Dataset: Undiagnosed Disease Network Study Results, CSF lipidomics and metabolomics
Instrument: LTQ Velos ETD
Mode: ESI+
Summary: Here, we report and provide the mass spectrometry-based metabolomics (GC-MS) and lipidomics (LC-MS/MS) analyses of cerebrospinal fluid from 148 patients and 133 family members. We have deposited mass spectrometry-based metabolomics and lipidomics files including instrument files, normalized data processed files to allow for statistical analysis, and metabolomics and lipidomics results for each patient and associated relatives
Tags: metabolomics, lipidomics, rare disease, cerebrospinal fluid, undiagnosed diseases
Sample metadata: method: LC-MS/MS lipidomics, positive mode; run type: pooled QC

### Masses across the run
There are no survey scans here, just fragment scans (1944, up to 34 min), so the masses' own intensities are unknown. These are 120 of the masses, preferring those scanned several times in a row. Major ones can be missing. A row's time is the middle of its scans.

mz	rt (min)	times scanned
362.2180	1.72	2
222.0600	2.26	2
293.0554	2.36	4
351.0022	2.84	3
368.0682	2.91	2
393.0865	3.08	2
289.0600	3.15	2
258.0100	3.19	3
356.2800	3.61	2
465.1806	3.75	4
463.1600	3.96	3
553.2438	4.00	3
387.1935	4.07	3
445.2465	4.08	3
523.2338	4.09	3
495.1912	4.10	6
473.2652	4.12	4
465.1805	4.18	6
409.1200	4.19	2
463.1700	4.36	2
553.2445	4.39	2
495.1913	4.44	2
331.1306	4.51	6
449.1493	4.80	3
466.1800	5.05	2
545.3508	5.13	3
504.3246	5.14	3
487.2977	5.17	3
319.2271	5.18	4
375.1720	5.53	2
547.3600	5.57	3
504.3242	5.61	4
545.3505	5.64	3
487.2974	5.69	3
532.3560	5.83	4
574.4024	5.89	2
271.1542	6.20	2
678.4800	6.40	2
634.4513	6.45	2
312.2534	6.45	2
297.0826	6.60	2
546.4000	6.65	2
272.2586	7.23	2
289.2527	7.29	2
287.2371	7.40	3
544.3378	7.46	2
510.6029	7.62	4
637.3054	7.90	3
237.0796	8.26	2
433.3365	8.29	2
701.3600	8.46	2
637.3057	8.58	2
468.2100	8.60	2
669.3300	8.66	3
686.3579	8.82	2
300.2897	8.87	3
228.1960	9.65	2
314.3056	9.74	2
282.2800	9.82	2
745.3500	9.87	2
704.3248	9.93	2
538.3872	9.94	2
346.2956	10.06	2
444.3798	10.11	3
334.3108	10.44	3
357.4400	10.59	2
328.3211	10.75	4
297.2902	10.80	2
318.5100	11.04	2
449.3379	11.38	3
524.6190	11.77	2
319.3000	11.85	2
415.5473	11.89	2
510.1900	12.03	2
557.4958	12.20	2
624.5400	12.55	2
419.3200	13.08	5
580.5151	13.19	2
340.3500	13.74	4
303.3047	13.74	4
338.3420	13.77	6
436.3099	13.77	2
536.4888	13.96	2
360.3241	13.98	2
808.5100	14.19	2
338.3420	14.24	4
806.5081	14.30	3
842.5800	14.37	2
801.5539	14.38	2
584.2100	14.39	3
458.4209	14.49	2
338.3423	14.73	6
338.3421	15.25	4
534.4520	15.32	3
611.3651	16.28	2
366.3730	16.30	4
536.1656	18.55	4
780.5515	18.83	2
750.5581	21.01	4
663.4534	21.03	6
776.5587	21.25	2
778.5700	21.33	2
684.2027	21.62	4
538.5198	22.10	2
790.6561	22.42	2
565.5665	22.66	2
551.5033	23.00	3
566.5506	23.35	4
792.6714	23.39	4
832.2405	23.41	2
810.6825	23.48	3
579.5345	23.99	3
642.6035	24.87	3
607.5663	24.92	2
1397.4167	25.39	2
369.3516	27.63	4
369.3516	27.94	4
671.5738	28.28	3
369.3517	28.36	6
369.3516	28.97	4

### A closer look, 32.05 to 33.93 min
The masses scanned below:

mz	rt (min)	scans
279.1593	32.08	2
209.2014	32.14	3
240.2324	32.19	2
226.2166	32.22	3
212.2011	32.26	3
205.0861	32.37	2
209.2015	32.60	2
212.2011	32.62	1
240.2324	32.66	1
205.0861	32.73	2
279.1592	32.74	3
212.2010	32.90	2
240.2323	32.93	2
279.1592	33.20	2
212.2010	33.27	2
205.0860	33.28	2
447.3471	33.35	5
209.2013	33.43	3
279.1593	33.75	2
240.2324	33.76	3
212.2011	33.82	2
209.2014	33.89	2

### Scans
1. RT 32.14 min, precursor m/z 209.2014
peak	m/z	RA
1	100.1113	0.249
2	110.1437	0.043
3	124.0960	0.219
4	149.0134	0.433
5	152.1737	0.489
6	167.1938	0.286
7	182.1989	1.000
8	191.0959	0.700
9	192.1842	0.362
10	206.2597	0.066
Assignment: Best ion formula, uncertain: C13H25N2+. This scan alone may not settle the call.

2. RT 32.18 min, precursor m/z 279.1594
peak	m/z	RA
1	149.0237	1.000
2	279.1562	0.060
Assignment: C16H23O4+; most likely C16H22O4 as [M+H]+. No structure assigned. (p = 0.88).
Assigned peaks:
149.0237 C8H5O3+ loss of C8H18O
279.1562 C16H23O4+ precursor

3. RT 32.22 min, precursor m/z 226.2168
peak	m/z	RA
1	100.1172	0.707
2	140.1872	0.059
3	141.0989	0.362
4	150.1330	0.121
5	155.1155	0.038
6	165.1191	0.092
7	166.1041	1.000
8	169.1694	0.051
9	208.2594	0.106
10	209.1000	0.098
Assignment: Best ion formula, uncertain: C14H28NO+. This scan alone may not settle the call.

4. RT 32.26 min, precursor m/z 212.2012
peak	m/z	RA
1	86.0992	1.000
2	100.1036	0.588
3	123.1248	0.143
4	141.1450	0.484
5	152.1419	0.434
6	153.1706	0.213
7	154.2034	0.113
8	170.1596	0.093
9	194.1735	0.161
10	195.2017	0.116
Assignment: Best ion formula, uncertain: C13H26NO+. This scan alone may not settle the call. Some main peaks are unassigned, so the spectrum may be mixed.

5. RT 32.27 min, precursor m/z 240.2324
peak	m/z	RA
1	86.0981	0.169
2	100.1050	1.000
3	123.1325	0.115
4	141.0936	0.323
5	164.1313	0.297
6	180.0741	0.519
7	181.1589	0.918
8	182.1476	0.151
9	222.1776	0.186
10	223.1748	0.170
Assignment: Best ion formula, uncertain: C15H30NO+. This scan alone may not settle the call.

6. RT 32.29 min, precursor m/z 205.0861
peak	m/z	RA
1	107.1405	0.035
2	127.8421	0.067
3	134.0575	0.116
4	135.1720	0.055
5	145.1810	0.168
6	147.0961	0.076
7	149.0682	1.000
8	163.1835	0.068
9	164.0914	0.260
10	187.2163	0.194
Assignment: Best ion formula, uncertain: C12H13O3+. This scan alone may not settle the call. Some main peaks are unassigned, so the spectrum may be mixed.

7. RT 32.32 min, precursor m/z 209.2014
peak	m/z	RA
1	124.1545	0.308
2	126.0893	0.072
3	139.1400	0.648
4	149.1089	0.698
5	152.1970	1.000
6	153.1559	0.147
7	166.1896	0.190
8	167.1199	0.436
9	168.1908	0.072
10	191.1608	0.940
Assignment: Best ion formula, uncertain: C13H25N2+. This scan alone may not settle the call.

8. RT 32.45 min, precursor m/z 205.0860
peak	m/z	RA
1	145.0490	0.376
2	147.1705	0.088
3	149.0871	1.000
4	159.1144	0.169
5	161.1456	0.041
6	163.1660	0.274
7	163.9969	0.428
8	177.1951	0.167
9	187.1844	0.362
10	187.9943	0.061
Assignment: Best ion formula, uncertain: C12H13O3+. This scan alone may not settle the call. Some main peaks are unassigned, so the spectrum may be mixed.

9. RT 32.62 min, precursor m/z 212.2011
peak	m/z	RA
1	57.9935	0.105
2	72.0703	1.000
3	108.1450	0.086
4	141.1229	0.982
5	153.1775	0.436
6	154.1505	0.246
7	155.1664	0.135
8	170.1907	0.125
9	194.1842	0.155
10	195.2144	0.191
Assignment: Best ion formula, uncertain: C13H26NO+.

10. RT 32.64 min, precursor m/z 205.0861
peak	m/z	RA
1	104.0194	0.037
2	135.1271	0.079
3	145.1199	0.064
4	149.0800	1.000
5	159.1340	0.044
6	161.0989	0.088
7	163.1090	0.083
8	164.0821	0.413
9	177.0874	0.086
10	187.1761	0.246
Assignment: Best ion formula, uncertain: C12H13O3+. This scan alone may not settle the call.

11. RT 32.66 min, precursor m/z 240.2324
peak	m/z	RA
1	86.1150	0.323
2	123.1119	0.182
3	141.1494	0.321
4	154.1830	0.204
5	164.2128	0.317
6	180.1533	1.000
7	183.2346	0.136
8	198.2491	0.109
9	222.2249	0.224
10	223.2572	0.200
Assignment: Best ion formula, uncertain: C15H30NO+. This scan alone may not settle the call.

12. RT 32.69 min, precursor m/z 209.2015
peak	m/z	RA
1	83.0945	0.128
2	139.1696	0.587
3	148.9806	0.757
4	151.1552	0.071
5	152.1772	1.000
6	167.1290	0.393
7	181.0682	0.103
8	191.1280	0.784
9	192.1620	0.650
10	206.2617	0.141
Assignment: Likely siloxane background ion. This scan alone may not settle the call. (p = 0.93)

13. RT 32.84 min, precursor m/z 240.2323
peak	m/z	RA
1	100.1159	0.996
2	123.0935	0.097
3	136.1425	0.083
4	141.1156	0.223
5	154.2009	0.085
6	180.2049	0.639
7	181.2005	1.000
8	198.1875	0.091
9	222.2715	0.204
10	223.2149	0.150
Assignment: Best ion formula, uncertain: C15H30NO+. This scan alone may not settle the call.

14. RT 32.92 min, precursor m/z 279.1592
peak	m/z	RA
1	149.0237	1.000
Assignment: Tentatively Dibutyl phthalate, CCCCOC(=O)c1ccccc1C(=O)OCCCC or a related isomer (C16H22O4, [M+H]+). (p = 0.52). Likely class: Benzene and substituted derivatives.
Assigned peaks:
149.0237 C8H5O3+ loss of C8H18O

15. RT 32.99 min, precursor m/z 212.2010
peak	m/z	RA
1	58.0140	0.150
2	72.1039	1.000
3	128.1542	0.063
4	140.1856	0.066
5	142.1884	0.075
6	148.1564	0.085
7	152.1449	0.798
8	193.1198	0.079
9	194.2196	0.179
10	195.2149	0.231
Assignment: Best ion formula, uncertain: C13H26NO+.

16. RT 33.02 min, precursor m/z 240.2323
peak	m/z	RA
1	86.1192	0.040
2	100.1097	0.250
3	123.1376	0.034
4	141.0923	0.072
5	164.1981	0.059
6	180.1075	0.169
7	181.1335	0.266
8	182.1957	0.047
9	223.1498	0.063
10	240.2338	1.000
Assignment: Best ion formula, uncertain: C15H30NO+. This scan alone may not settle the call.

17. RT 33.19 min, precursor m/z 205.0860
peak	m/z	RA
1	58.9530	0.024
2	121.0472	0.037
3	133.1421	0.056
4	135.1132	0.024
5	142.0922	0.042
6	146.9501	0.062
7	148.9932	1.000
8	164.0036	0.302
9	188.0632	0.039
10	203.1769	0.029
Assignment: The ion is C12H13O3+. This scan alone may not settle the call. Some main peaks are unassigned, so the spectrum may be mixed.

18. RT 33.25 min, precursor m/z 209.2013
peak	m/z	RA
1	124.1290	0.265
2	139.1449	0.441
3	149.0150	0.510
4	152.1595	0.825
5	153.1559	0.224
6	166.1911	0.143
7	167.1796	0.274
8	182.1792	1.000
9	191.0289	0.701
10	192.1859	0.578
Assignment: Best ion formula, uncertain: C13H25N2+. This scan alone may not settle the call.

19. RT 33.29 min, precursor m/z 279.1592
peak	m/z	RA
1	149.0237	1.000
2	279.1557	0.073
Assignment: C16H23O4+; most likely C16H22O4 as [M+H]+. No structure assigned. (p = 0.79).
Ranked candidates for C16H22O4 [M+H]+:
Dibutyl phthalate, CCCCOC(=O)c1ccccc1C(=O)OCCCC: 0.30
Diisobutyl phthalate, CC(C)COC(=O)c1ccccc1C(=O)OCC(C)C: 0.06
Octyl hydrogen phthalate, CCCCCCCCOC(=O)c1ccccc1C(=O)O: 0.05
not listed: 0.59
Assigned peaks:
149.0237 C8H5O3+ loss of C8H18O

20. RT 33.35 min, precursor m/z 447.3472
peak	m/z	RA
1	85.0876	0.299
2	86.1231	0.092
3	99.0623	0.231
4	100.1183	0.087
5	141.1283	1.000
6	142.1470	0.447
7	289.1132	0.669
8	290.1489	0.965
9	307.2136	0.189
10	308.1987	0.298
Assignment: Best ion formula, uncertain: C28H47O4+.

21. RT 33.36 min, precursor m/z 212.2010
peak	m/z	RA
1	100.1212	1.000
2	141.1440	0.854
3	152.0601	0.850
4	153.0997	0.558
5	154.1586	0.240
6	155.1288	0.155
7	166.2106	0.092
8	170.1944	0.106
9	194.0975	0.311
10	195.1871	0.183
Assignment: Best ion formula, uncertain: C13H26NO+.

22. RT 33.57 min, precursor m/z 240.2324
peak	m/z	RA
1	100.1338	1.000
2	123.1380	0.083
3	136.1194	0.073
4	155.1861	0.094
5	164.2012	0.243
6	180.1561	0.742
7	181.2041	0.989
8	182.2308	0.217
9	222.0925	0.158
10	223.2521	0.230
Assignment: Best ion formula, uncertain: C15H30NO+. This scan alone may not settle the call.

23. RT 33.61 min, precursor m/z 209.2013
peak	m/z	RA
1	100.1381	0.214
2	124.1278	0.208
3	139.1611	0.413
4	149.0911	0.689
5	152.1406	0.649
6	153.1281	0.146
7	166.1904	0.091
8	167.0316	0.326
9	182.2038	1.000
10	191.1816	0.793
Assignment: Best ion formula, uncertain: C13H25N2+. This scan alone may not settle the call.

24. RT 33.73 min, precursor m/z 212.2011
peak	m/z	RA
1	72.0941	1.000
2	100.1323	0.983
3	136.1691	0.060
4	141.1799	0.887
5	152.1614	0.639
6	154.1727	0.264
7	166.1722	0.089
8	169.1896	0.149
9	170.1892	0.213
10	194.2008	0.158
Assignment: Best ion formula, uncertain: C13H26NO+.

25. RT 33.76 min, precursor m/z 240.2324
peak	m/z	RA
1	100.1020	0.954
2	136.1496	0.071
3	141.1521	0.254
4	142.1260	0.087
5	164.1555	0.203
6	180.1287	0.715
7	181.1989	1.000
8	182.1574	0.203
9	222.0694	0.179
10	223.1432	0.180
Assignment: Best ion formula, uncertain: C15H30NO+. This scan alone may not settle the call.

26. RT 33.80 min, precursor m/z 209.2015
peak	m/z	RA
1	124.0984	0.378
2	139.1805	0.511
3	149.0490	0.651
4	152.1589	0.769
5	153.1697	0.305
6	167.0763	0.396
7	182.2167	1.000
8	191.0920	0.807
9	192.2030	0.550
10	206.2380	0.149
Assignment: Likely siloxane background ion. This scan alone may not settle the call. (p = 0.93)

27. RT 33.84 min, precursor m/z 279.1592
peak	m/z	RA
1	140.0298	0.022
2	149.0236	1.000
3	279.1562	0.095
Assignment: C16H23O4+; most likely C16H22O4 as [M+H]+. No structure assigned. This scan alone may not settle the call. (p = 0.73).
Ranked candidates for C16H22O4 [M+H]+:
Dibutyl phthalate, CCCCOC(=O)c1ccccc1C(=O)OCCCC: 0.27
Diisobutyl phthalate, CC(C)COC(=O)c1ccccc1C(=O)OCC(C)C: 0.06
Octyl hydrogen phthalate, CCCCCCCCOC(=O)c1ccccc1C(=O)O: 0.05
not listed: 0.62
Assigned peaks:
149.0236 C8H5O3+ loss of C8H18O

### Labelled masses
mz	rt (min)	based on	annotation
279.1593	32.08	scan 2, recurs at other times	probably C16H22O4 [M+H]+ (perhaps background, or a peak's tail)
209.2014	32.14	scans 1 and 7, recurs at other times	tentatively C13H25N2+ (perhaps background, or a peak's tail)
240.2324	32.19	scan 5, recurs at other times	tentatively C15H30NO+ (perhaps background, or a peak's tail)
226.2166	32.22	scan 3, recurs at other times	tentatively C14H28NO+ (perhaps background, or a peak's tail)
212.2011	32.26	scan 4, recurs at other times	tentatively C13H26NO+ (the spectrum may be mixed) (perhaps background, or a peak's tail)
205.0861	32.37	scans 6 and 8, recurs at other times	tentatively C12H13O3+ (the spectrum may be mixed) (perhaps background, or a peak's tail)
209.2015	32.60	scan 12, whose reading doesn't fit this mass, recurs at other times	not assigned (perhaps background, or a peak's tail)
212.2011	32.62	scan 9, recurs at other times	tentatively C13H26NO+ (perhaps background, or a peak's tail)
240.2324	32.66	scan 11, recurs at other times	tentatively C15H30NO+ (perhaps background, or a peak's tail)
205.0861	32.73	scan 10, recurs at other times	tentatively C12H13O3+ (perhaps background, or a peak's tail)
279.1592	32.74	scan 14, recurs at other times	tentatively Dibutyl phthalate or an isomer, C16H22O4 [M+H]+, usually a lab contaminant (perhaps background, or a peak's tail)
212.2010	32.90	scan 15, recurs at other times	tentatively C13H26NO+ (perhaps background, or a peak's tail)
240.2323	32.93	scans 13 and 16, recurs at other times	tentatively C15H30NO+ (perhaps background, or a peak's tail)
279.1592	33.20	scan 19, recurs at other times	probably C16H22O4 [M+H]+ (perhaps background, or a peak's tail)
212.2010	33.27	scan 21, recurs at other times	tentatively C13H26NO+ (perhaps background, or a peak's tail)
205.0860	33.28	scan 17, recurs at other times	probably C12H13O3+ (the spectrum may be mixed) (perhaps background, or a peak's tail)
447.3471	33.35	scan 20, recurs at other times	tentatively C28H47O4+ (perhaps background, or a peak's tail)
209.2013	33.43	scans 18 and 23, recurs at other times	tentatively C13H25N2+ (perhaps background, or a peak's tail)
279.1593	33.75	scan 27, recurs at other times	probably C16H22O4 [M+H]+ (perhaps background, or a peak's tail)
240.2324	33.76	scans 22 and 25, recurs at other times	tentatively C15H30NO+ (perhaps background, or a peak's tail)
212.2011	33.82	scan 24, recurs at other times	tentatively C13H26NO+ (perhaps background, or a peak's tail)
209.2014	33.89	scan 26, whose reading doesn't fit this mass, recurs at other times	not assigned (perhaps background, or a peak's tail)